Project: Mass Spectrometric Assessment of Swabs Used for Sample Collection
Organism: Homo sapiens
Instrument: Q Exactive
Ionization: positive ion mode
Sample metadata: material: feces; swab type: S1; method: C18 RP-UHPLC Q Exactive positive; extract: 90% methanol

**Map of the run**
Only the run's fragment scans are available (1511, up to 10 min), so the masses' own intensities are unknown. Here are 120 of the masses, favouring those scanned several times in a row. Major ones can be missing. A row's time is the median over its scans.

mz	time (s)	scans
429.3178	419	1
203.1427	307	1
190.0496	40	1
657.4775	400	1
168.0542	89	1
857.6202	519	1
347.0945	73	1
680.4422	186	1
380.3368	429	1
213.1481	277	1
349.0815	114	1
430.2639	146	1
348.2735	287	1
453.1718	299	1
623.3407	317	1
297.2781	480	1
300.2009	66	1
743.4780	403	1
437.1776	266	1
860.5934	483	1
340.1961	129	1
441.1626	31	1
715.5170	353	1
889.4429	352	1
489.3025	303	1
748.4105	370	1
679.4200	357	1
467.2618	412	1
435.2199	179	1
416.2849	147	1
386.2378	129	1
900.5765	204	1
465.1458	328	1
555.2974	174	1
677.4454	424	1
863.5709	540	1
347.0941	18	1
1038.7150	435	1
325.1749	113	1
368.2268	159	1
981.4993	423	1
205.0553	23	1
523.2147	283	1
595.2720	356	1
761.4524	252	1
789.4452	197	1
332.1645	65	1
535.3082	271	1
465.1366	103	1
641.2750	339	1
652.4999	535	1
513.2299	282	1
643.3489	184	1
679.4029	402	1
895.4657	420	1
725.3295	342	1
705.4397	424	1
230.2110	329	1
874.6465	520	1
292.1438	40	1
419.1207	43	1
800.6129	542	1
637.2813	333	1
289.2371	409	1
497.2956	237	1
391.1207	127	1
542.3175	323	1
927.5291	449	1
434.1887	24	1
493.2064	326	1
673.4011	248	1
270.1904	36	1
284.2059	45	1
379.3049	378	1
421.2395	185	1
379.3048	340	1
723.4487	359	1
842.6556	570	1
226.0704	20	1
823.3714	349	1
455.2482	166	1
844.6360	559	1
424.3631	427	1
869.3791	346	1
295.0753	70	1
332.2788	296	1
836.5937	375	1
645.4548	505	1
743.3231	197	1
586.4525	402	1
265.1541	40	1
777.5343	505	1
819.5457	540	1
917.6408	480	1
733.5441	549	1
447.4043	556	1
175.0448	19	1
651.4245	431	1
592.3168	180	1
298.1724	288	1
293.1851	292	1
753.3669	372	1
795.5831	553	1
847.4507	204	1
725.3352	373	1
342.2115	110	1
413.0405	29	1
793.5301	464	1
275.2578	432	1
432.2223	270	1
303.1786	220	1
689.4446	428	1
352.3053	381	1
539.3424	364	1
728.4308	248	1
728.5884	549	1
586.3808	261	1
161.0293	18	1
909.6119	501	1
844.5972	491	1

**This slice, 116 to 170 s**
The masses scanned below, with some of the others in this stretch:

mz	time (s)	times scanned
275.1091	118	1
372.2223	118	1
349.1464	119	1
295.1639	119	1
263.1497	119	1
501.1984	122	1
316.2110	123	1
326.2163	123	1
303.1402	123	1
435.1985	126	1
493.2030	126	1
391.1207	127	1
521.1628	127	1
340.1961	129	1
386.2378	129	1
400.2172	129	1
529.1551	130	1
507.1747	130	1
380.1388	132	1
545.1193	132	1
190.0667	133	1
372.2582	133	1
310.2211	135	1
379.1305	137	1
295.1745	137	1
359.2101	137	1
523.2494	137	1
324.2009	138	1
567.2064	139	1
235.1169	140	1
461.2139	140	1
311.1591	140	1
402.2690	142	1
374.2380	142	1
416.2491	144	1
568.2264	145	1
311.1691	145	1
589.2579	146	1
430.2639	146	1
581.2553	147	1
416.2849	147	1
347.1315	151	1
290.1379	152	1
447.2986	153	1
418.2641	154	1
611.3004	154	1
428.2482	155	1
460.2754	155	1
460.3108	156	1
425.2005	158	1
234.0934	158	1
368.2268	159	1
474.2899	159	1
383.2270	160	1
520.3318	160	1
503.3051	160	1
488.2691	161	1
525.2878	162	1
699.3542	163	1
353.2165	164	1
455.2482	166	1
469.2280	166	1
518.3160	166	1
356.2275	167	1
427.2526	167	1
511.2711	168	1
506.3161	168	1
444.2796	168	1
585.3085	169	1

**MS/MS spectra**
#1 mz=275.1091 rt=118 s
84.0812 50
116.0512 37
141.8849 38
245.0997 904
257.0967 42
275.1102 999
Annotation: Losses from the precursor: CH2O to 245.0997. Tentative formulas, best first: C10H20NaO7+ 0.18.

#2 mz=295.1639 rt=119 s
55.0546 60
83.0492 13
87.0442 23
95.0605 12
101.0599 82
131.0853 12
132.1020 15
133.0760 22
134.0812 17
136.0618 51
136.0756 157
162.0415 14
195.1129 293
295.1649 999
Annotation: The ion is C15H23N2O4+. (p = 1.00).
Annotated peaks:
  295.1649 = C15H23N2O4+ (precursor)
  195.1129 = C10H15N2O2+
  136.0756 = C8H10NO+
  134.0812 = C5H12NO3+
  132.1020 = C6H14NO2+
  101.0599 = C5H9O2+
  95.0605 = C5H7N2+
  87.0442 = C4H7O2+
  83.0492 = C5H7O+
  55.0546 = C4H7+

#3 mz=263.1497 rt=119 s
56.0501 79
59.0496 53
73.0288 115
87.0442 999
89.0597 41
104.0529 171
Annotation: Tentative formulas, best first: C13H19N4O2+ 0.74. Under C13H19N4O2+: fragments: 87.0442 C4H7O2+, 73.0288 C3H5O2+, 59.0496 C3H7O+, 56.0501 C3H6N+.

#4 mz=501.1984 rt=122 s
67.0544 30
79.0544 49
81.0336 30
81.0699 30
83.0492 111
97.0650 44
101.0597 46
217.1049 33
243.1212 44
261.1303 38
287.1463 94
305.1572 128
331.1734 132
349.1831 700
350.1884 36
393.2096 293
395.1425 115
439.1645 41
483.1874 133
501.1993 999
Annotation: Losses from the precursor: H2O to 483.1874. By mass alone: 101.0597 C5H9O2+, 97.0650 C6H9O+, 83.0492 C5H7O+, 79.0544 C6H7+. Tentative formulas, best first: C19H34N4NaO8S+ 0.36; C25H33N4O3S2+ 0.19.

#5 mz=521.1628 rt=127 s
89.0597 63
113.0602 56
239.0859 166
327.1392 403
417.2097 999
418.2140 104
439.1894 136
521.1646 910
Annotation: By mass alone: 113.0602 C6H9O2+, 89.0597 C4H9O2+.

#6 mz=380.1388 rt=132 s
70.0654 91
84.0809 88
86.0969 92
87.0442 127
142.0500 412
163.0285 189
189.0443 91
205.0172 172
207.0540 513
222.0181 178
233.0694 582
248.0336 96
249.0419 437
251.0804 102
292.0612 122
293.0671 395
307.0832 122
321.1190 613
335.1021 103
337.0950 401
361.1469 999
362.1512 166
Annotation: By mass alone: 142.0500 C6H8NO3+, 87.0442 C4H7O2+, 86.0969 C5H12N+, 84.0809 C5H10N+, 70.0654 C4H8N+.

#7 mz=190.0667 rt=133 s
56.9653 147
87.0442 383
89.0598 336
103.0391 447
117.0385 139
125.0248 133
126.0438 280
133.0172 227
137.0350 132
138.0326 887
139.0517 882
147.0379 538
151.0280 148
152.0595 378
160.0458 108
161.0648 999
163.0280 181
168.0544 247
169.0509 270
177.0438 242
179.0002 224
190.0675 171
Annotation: By mass alone: 89.0598 C4H9O2+. Often a marker: 89.0598 (polyethylene glycol unit); isomers are possible.

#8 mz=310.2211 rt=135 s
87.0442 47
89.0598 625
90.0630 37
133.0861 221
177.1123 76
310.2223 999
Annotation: By mass alone: 89.0598 C4H9O2+, 87.0442 C4H7O2+. Often a marker: 89.0598 (polyethylene glycol unit); isomers are possible. Tentative formulas, best first: C14H32NO6+ 0.48.

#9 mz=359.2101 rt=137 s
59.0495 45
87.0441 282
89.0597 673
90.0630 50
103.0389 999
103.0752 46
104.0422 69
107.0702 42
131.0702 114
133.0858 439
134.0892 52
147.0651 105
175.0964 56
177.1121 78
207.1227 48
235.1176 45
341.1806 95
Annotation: By mass alone: 131.0702 C6H11O3+, 103.0389 C4H7O3+, 89.0597 C4H9O2+, 87.0441 C4H7O2+. Often a marker: 89.0597 (polyethylene glycol unit); isomers are possible.

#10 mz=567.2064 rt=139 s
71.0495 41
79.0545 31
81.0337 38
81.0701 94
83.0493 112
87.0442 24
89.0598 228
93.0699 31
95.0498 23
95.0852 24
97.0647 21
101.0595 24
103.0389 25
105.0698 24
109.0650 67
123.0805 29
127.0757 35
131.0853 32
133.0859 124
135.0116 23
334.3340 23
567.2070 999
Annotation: Level 4: C27H35O13+.
Annotated peaks:
  567.2070 = C27H35O13+ (precursor)
  127.0757 = C7H11O2+
  123.0805 = C8H11O+
  109.0650 = C7H9O+
  105.0698 = C8H9+
  103.0389 = C4H7O3+
  101.0595 = C5H9O2+
  97.0647 = C6H9O+
  95.0852 = C7H11+
  95.0498 = C6H7O+
  93.0699 = C7H9+
  89.0598 = C4H9O2+
  87.0442 = C4H7O2+
  83.0493 = C5H7O+
  81.0701 = C6H9+
  81.0337 = C5H5O+
  79.0545 = C6H7+
  71.0495 = C4H7O+

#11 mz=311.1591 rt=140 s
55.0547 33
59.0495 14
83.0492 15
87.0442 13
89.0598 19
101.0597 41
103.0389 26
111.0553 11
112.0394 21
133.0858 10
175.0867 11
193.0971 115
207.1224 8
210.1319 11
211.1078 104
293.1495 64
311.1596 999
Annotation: Ion formula probably C15H23N2O5+. (p = 0.68).
Annotated peaks:
  311.1596 = C15H23N2O5+ (precursor)
  293.1495 = C15H21N2O4+
  211.1078 = C10H15N2O3+
  207.1224 = C9H19O5+
  193.0971 = C10H13N2O2+
  175.0867 = C10H11N2O+
  112.0394 = C5H6NO2+
  111.0553 = C5H7N2O+
  103.0389 = C4H7O3+
  101.0597 = C5H9O2+
  89.0598 = C4H9O2+
  87.0442 = C4H7O2+
  83.0492 = C5H7O+
  59.0495 = C3H7O+
  55.0547 = C4H7+
Ranked candidates for C15H22N2O5 [M+H]+:
  5-[[3-(4-carboxybutoxy)-2-pyridinyl]amino]pentanoic acid, O=C(O)CCCCNc1ncccc1OCCCCC(=O)O, p=0.31
  O=C(O)CCCCN(CCCCC(=O)O)c1ncccc1O (in silico), p=0.03
  not listed, p=0.66

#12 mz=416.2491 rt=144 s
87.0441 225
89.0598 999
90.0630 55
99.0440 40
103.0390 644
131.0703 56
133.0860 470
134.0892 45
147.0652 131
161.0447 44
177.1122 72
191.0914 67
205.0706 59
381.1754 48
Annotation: Ion C17H38NO10+, likely [M+NH4]+ of C17H34O10; structure open. (p = 0.92).
Annotated peaks:
  205.0706 = C8H13O6+
  191.0914 = C8H15O5+
  161.0447 = C6H9O5+
  147.0652 = C6H11O4+
  131.0703 = C6H11O3+
  103.0390 = C4H7O3+
  99.0440 = C5H7O2+
  89.0598 = C4H9O2+
  87.0441 = C4H7O2+
Ranked candidates for C17H34O10 [M+NH4]+:
  COC(=O)COCCOCCOCCOCCOCCOCCOCCO, p=0.37
  O=C(O)CCOCCOCCOCCOCCOCCOCCOCCO, p=0.07
  not listed, p=0.56

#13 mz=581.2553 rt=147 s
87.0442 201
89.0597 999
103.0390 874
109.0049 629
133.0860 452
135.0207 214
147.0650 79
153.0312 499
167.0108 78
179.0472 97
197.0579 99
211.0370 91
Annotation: By mass alone: 103.0390 C4H7O3+, 89.0597 C4H9O2+, 87.0442 C4H7O2+. Often a marker: 89.0597 (polyethylene glycol unit); isomers are possible. Tentative formulas, best first: C27H42NaO12+ 0.33.

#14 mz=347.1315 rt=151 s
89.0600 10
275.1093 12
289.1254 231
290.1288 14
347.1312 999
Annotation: Tentative formulas, best first: C13H24NaO9+ 0.08.

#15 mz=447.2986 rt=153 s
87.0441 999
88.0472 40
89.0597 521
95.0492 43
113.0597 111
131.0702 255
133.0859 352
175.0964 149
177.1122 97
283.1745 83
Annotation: Ion C19H44NO10+, likely [M+NH4]+ of C19H40O10; structure open. (p = 0.75) Likely class: Organooxygen compounds. The selected precursor is its M+1 isotope peak.

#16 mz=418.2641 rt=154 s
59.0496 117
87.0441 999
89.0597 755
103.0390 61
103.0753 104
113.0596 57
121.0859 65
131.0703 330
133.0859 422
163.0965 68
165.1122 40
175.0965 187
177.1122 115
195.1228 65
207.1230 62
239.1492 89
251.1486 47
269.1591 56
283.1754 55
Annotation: Ion C17H40NO10+, likely [M+NH4]+ of C17H36O10; structure open. (p = 0.93).
Annotated peaks:
  283.1754 = C12H27O7+
  269.1591 = C11H25O7+
  239.1492 = C10H23O6+
  207.1230 = C9H19O5+
  195.1228 = C8H19O5+
  175.0965 = C8H15O4+
  165.1122 = C7H17O4+
  163.0965 = C7H15O4+
  131.0703 = C6H11O3+
  121.0859 = C5H13O3+
  113.0596 = C6H9O2+
  103.0753 = C5H11O2+
  103.0390 = C4H7O3+
  89.0597 = C4H9O2+
  87.0441 = C4H7O2+
  59.0496 = C3H7O+

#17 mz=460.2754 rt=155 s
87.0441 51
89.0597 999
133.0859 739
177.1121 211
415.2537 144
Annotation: Ion C19H42NO11+, likely [M+NH4]+ of C19H38O11; structure open. (p = 0.94). Likely class: Carboxylic acids and derivatives.
Annotated peaks:
  415.2537 = C18H39O10+
  89.0597 = C4H9O2+
  87.0441 = C4H7O2+
Ranked candidates for C19H38O11 [M+NH4]+:
  O=COCCOCCOCCOCCOCCOCCOCCOCCOCCO (in silico), p=0.18
  O=C(O)CCOCCOCCOCCOCCOCCOCCOCCOCCO, p=0.12
  not listed, p=0.70

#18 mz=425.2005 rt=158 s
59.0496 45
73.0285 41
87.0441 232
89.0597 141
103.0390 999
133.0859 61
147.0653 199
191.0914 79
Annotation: Tentative formulas, best first: C18H33O11+ 0.86. If right, neutral C18H32O11, [M+H]+. Under C18H33O11+: fragment formulas: 191.0914 C8H15O5+, 147.0653 C6H11O4+, 103.0390 C4H7O3+, 89.0597 C4H9O2+, 87.0441 C4H7O2+, 73.0285 C3H5O2+, 59.0496 C3H7O+.

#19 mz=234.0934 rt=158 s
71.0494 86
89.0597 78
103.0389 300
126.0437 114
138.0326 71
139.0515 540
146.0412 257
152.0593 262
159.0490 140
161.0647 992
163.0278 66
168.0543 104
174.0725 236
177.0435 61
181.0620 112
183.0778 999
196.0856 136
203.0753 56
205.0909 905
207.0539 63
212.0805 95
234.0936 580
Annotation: Losses from the precursor: C2H4O2 to 174.0725. By mass alone: 89.0597 C4H9O2+, 71.0494 C4H7O+.

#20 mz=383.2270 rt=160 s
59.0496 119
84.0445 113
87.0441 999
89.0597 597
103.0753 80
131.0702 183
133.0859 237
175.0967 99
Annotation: Ion C17H35O9+, likely [M+H]+ of C17H34O9; structure open. (p = 0.92).
Annotated peaks:
  175.0967 = C8H15O4+
  131.0702 = C6H11O3+
  103.0753 = C5H11O2+
  89.0597 = C4H9O2+
  87.0441 = C4H7O2+
  59.0496 = C3H7O+
Ranked candidates for C17H34O9 [M+H]+:
  COCCOCCOCCOCCOCCOCCOCCC(=O)OC, p=0.13
  2-methoxy-1,4,7,10,13,16,19,22-octaoxacyclotetracosane, COC1COCCOCCOCCOCCOCCOCCOCCO1, p=0.06
  not listed, p=0.81

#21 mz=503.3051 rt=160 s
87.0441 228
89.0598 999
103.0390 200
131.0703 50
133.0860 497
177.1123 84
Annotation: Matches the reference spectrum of undecaethylene glycol. Formula C22H46O12, ion [M+H]+, structure OCCOCCOCCOCCOCCOCCOCCOCCOCCOCCOCCO. Class: Organic oxygen compounds / Organooxygen compounds.
Annotated peaks:
  131.0703 = C6H11O3+
  89.0598 = C4H9O2+ (*CCOCCO)
  87.0441 = C4H7O2+

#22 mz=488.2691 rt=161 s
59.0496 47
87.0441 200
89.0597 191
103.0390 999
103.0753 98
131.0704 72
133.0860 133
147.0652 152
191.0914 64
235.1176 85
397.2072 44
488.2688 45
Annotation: Ion C20H42NO12+, likely [M+NH4]+ of C20H38O12; structure open. (p = 0.90). Likely class: Carboxylic acids and derivatives.
Annotated peaks:
  488.2688 = C20H42NO12+ (precursor)
  397.2072 = C17H33O10+
  235.1176 = C10H19O6+
  191.0914 = C8H15O5+
  147.0652 = C6H11O4+
  131.0704 = C6H11O3+
  103.0753 = C5H11O2+
  103.0390 = C4H7O3+
  89.0597 = C4H9O2+
  87.0441 = C4H7O2+
  59.0496 = C3H7O+
Ranked candidates for C20H38O12 [M+NH4]+:
  CCOC(=O)COCCOCCOCCOCCOCCOCCOCCOCC(=O)O (in silico), p=0.15
  COC(=O)CCOCCOCCOCCOCCOCCOCCOCCOCC(=O)O, p=0.13
  COC(=O)COCCOCCOCCOCCOCCOCCOCCOCC(=O)OC, p=0.04
  CC(=O)OCCOCCOCCOCCOCCOCCOCCOCCOCC(=O)O, p=0.03
  not listed, p=0.65

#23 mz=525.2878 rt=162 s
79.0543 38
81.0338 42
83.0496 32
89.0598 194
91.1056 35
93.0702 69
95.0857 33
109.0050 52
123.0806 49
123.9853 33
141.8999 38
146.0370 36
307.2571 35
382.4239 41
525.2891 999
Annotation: Comes out with scan 21, and together they fit one molecule, C22H46O12, as [M+H]+ there and [M+Na]+ here. Likely undecaethylene glycol, OCCOCCOCCOCCOCCOCCOCCOCCOCCOCCOCCO (C22H46O12, [M+Na]+). A better scan would help confirm this. (p = 0.77).
Annotated peaks:
  525.2891 = C22H46NaO12+ (precursor)
  146.0370 = C9H6O2+•
  123.0806 = C8H11O+
  95.0857 = C7H11+
  93.0702 = C7H9+
  89.0598 = C4H9O2+ (*CCOCCO)
  83.0496 = C5H7O+
  81.0338 = C5H5O+
  79.0543 = C6H7+
Ranked candidates for C22H46O12 [M+Na]+:
  undecaethylene glycol, OCCOCCOCCOCCOCCOCCOCCOCCOCCOCCOCCO, p=0.77
  not listed, p=0.23

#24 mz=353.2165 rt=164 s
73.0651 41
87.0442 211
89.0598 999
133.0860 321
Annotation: The ion is C16H33O8+. (p = 1.00).
Annotated peaks:
  89.0598 = C4H9O2+
  87.0442 = C4H7O2+
  73.0651 = C4H9O+
Ranked candidates:
  Octaethylene glycol, OCCOCCOCCOCCOCCOCCOCCOCCO as [M+H-H2O]+, p=0.40
  1,4,7,10,13,16,19,22-octaoxacyclotetracosane, C1COCCOCCOCCOCCOCCOCCOCCO1 as [M+H]+, p=0.39
  not listed, p=0.21

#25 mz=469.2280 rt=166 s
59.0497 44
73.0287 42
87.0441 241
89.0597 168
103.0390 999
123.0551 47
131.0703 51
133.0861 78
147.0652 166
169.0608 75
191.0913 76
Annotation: The ion is C20H37O12+. (p = 0.94).
Annotated peaks:
  191.0913 = C8H15O5+
  147.0652 = C6H11O4+
  131.0703 = C6H11O3+
  103.0390 = C4H7O3+
  89.0597 = C4H9O2+
  87.0441 = C4H7O2+
  73.0287 = C3H5O2+
  59.0497 = C3H7O+

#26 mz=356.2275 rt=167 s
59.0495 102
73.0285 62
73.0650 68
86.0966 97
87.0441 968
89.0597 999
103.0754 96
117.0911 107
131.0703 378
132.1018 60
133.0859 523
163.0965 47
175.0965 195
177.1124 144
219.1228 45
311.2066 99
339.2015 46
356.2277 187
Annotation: Ion C15H34NO8+, likely [M+NH4]+ of C15H30O8; structure open. (p = 0.91).
Annotated peaks:
  356.2277 = C15H34NO8+ (precursor)
  339.2015 = C15H31O8+
  311.2066 = C14H31O7+
  175.0965 = C8H15O4+
  163.0965 = C7H15O4+
  131.0703 = C6H11O3+
  117.0911 = C6H13O2+
  103.0754 = C5H11O2+
  89.0597 = C4H9O2+
  87.0441 = C4H7O2+
  73.0650 = C4H9O+
  73.0285 = C3H5O2+
  59.0495 = C3H7O+
Ranked candidates for C15H30O8 [M+NH4]+:
  COCCOCCOCCOCCOCCOCCC(=O)OC, p=0.40
  COCCOCCOCCOCCOCCOCCOCC=O, p=0.04
  not listed, p=0.56

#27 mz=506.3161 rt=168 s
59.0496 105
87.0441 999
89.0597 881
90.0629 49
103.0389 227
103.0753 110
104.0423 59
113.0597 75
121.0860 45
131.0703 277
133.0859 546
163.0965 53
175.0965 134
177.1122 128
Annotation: Ion C21H48NO12+, likely [M+NH4]+ of C21H44O12; structure open. (p = 0.96). Likely class: Organooxygen compounds.
Annotated peaks:
  175.0965 = C8H15O4+
  163.0965 = C7H15O4+
  131.0703 = C6H11O3+
  121.0860 = C5H13O3+
  113.0597 = C6H9O2+
  103.0753 = C5H11O2+
  103.0389 = C4H7O3+
  89.0597 = C4H9O2+
  87.0441 = C4H7O2+
  59.0496 = C3H7O+

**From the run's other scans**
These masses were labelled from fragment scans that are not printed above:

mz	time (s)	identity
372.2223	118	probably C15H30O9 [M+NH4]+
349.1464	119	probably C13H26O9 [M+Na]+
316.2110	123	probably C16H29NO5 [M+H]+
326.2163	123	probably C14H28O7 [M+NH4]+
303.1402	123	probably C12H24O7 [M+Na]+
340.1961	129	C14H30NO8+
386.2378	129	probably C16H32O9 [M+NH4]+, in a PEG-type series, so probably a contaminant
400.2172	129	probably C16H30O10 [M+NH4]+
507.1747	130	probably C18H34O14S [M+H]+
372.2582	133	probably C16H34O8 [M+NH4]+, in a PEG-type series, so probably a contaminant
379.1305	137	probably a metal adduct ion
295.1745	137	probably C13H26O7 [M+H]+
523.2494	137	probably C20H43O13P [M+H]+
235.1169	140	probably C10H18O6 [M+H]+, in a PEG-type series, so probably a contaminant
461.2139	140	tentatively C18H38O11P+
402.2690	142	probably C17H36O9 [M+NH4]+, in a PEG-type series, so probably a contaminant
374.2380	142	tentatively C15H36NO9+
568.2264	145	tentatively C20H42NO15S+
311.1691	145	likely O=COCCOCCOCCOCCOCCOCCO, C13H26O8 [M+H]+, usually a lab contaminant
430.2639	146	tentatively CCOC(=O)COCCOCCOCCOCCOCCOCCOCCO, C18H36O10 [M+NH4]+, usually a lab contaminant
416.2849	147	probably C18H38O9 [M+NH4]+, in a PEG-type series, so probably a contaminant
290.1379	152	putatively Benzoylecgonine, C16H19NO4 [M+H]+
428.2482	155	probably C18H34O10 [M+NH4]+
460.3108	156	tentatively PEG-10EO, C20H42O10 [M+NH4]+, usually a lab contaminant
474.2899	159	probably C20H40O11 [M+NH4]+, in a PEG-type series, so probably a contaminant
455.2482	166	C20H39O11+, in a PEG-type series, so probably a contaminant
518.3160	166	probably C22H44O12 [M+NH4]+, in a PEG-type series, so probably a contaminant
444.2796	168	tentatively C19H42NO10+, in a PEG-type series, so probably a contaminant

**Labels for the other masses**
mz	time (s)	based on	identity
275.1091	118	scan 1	unlabelled
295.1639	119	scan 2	C15H23N2O4+
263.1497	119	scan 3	unlabelled
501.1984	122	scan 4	unlabelled
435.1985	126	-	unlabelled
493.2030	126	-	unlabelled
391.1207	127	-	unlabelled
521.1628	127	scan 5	unlabelled
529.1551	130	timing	probably [M+Na]+ of the molecule that gives 507.1747 (C18H34O14S)
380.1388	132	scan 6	unlabelled
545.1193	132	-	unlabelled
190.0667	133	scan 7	unlabelled
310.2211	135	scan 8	unlabelled
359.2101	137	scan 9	unlabelled
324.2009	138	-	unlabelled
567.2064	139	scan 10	C27H35O13+
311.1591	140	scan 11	tentatively C15H23N2O5+
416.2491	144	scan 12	probably C17H34O10 [M+NH4]+
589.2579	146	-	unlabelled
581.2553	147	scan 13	unlabelled
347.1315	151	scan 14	unlabelled
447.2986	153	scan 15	perhaps an isotope peak of C19H44NO10+
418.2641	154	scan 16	probably C17H36O10 [M+NH4]+
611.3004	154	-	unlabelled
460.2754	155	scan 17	probably C19H38O11 [M+NH4]+
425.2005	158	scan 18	unlabelled
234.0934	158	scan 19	unlabelled
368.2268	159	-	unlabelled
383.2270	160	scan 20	probably C17H34O9 [M+H]+
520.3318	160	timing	probably [M+NH4]+ of the molecule that gives 503.3051 (putatively undecaethylene glycol), usually a lab contaminant
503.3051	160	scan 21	putatively undecaethylene glycol, C22H46O12 [M+H]+, usually a lab contaminant
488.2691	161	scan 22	probably C20H38O12 [M+NH4]+
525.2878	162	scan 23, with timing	probably [M+Na]+ of the molecule that gives 503.3051 (putatively undecaethylene glycol), usually a lab contaminant
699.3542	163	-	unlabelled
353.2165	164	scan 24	C16H33O8+
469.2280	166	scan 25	C20H37O12+
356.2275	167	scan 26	probably C15H30O8 [M+NH4]+, in a PEG-type series, so probably a contaminant
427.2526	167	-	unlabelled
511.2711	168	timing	probably [M+Na]+ of the molecule that gives 506.3161 (C21H44O12)
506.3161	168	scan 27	probably C21H44O12 [M+NH4]+
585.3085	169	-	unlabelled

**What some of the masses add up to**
- At 130 s, 2 masses probably come from one molecule, C18H34O14S: 507.1747 [M+H]+ and 529.1551 [M+Na]+.
- At 160 s, 3 masses probably come from one molecule, putatively undecaethylene glycol (C22H46O12), usually a lab contaminant: 503.3051 [M+H]+, 525.2878 [M+Na]+ and 520.3318 [M+NH4]+.
- At 168 s, 2 masses probably come from one molecule, C21H44O12: 506.3161 [M+NH4]+ and 511.2711 [M+Na]+.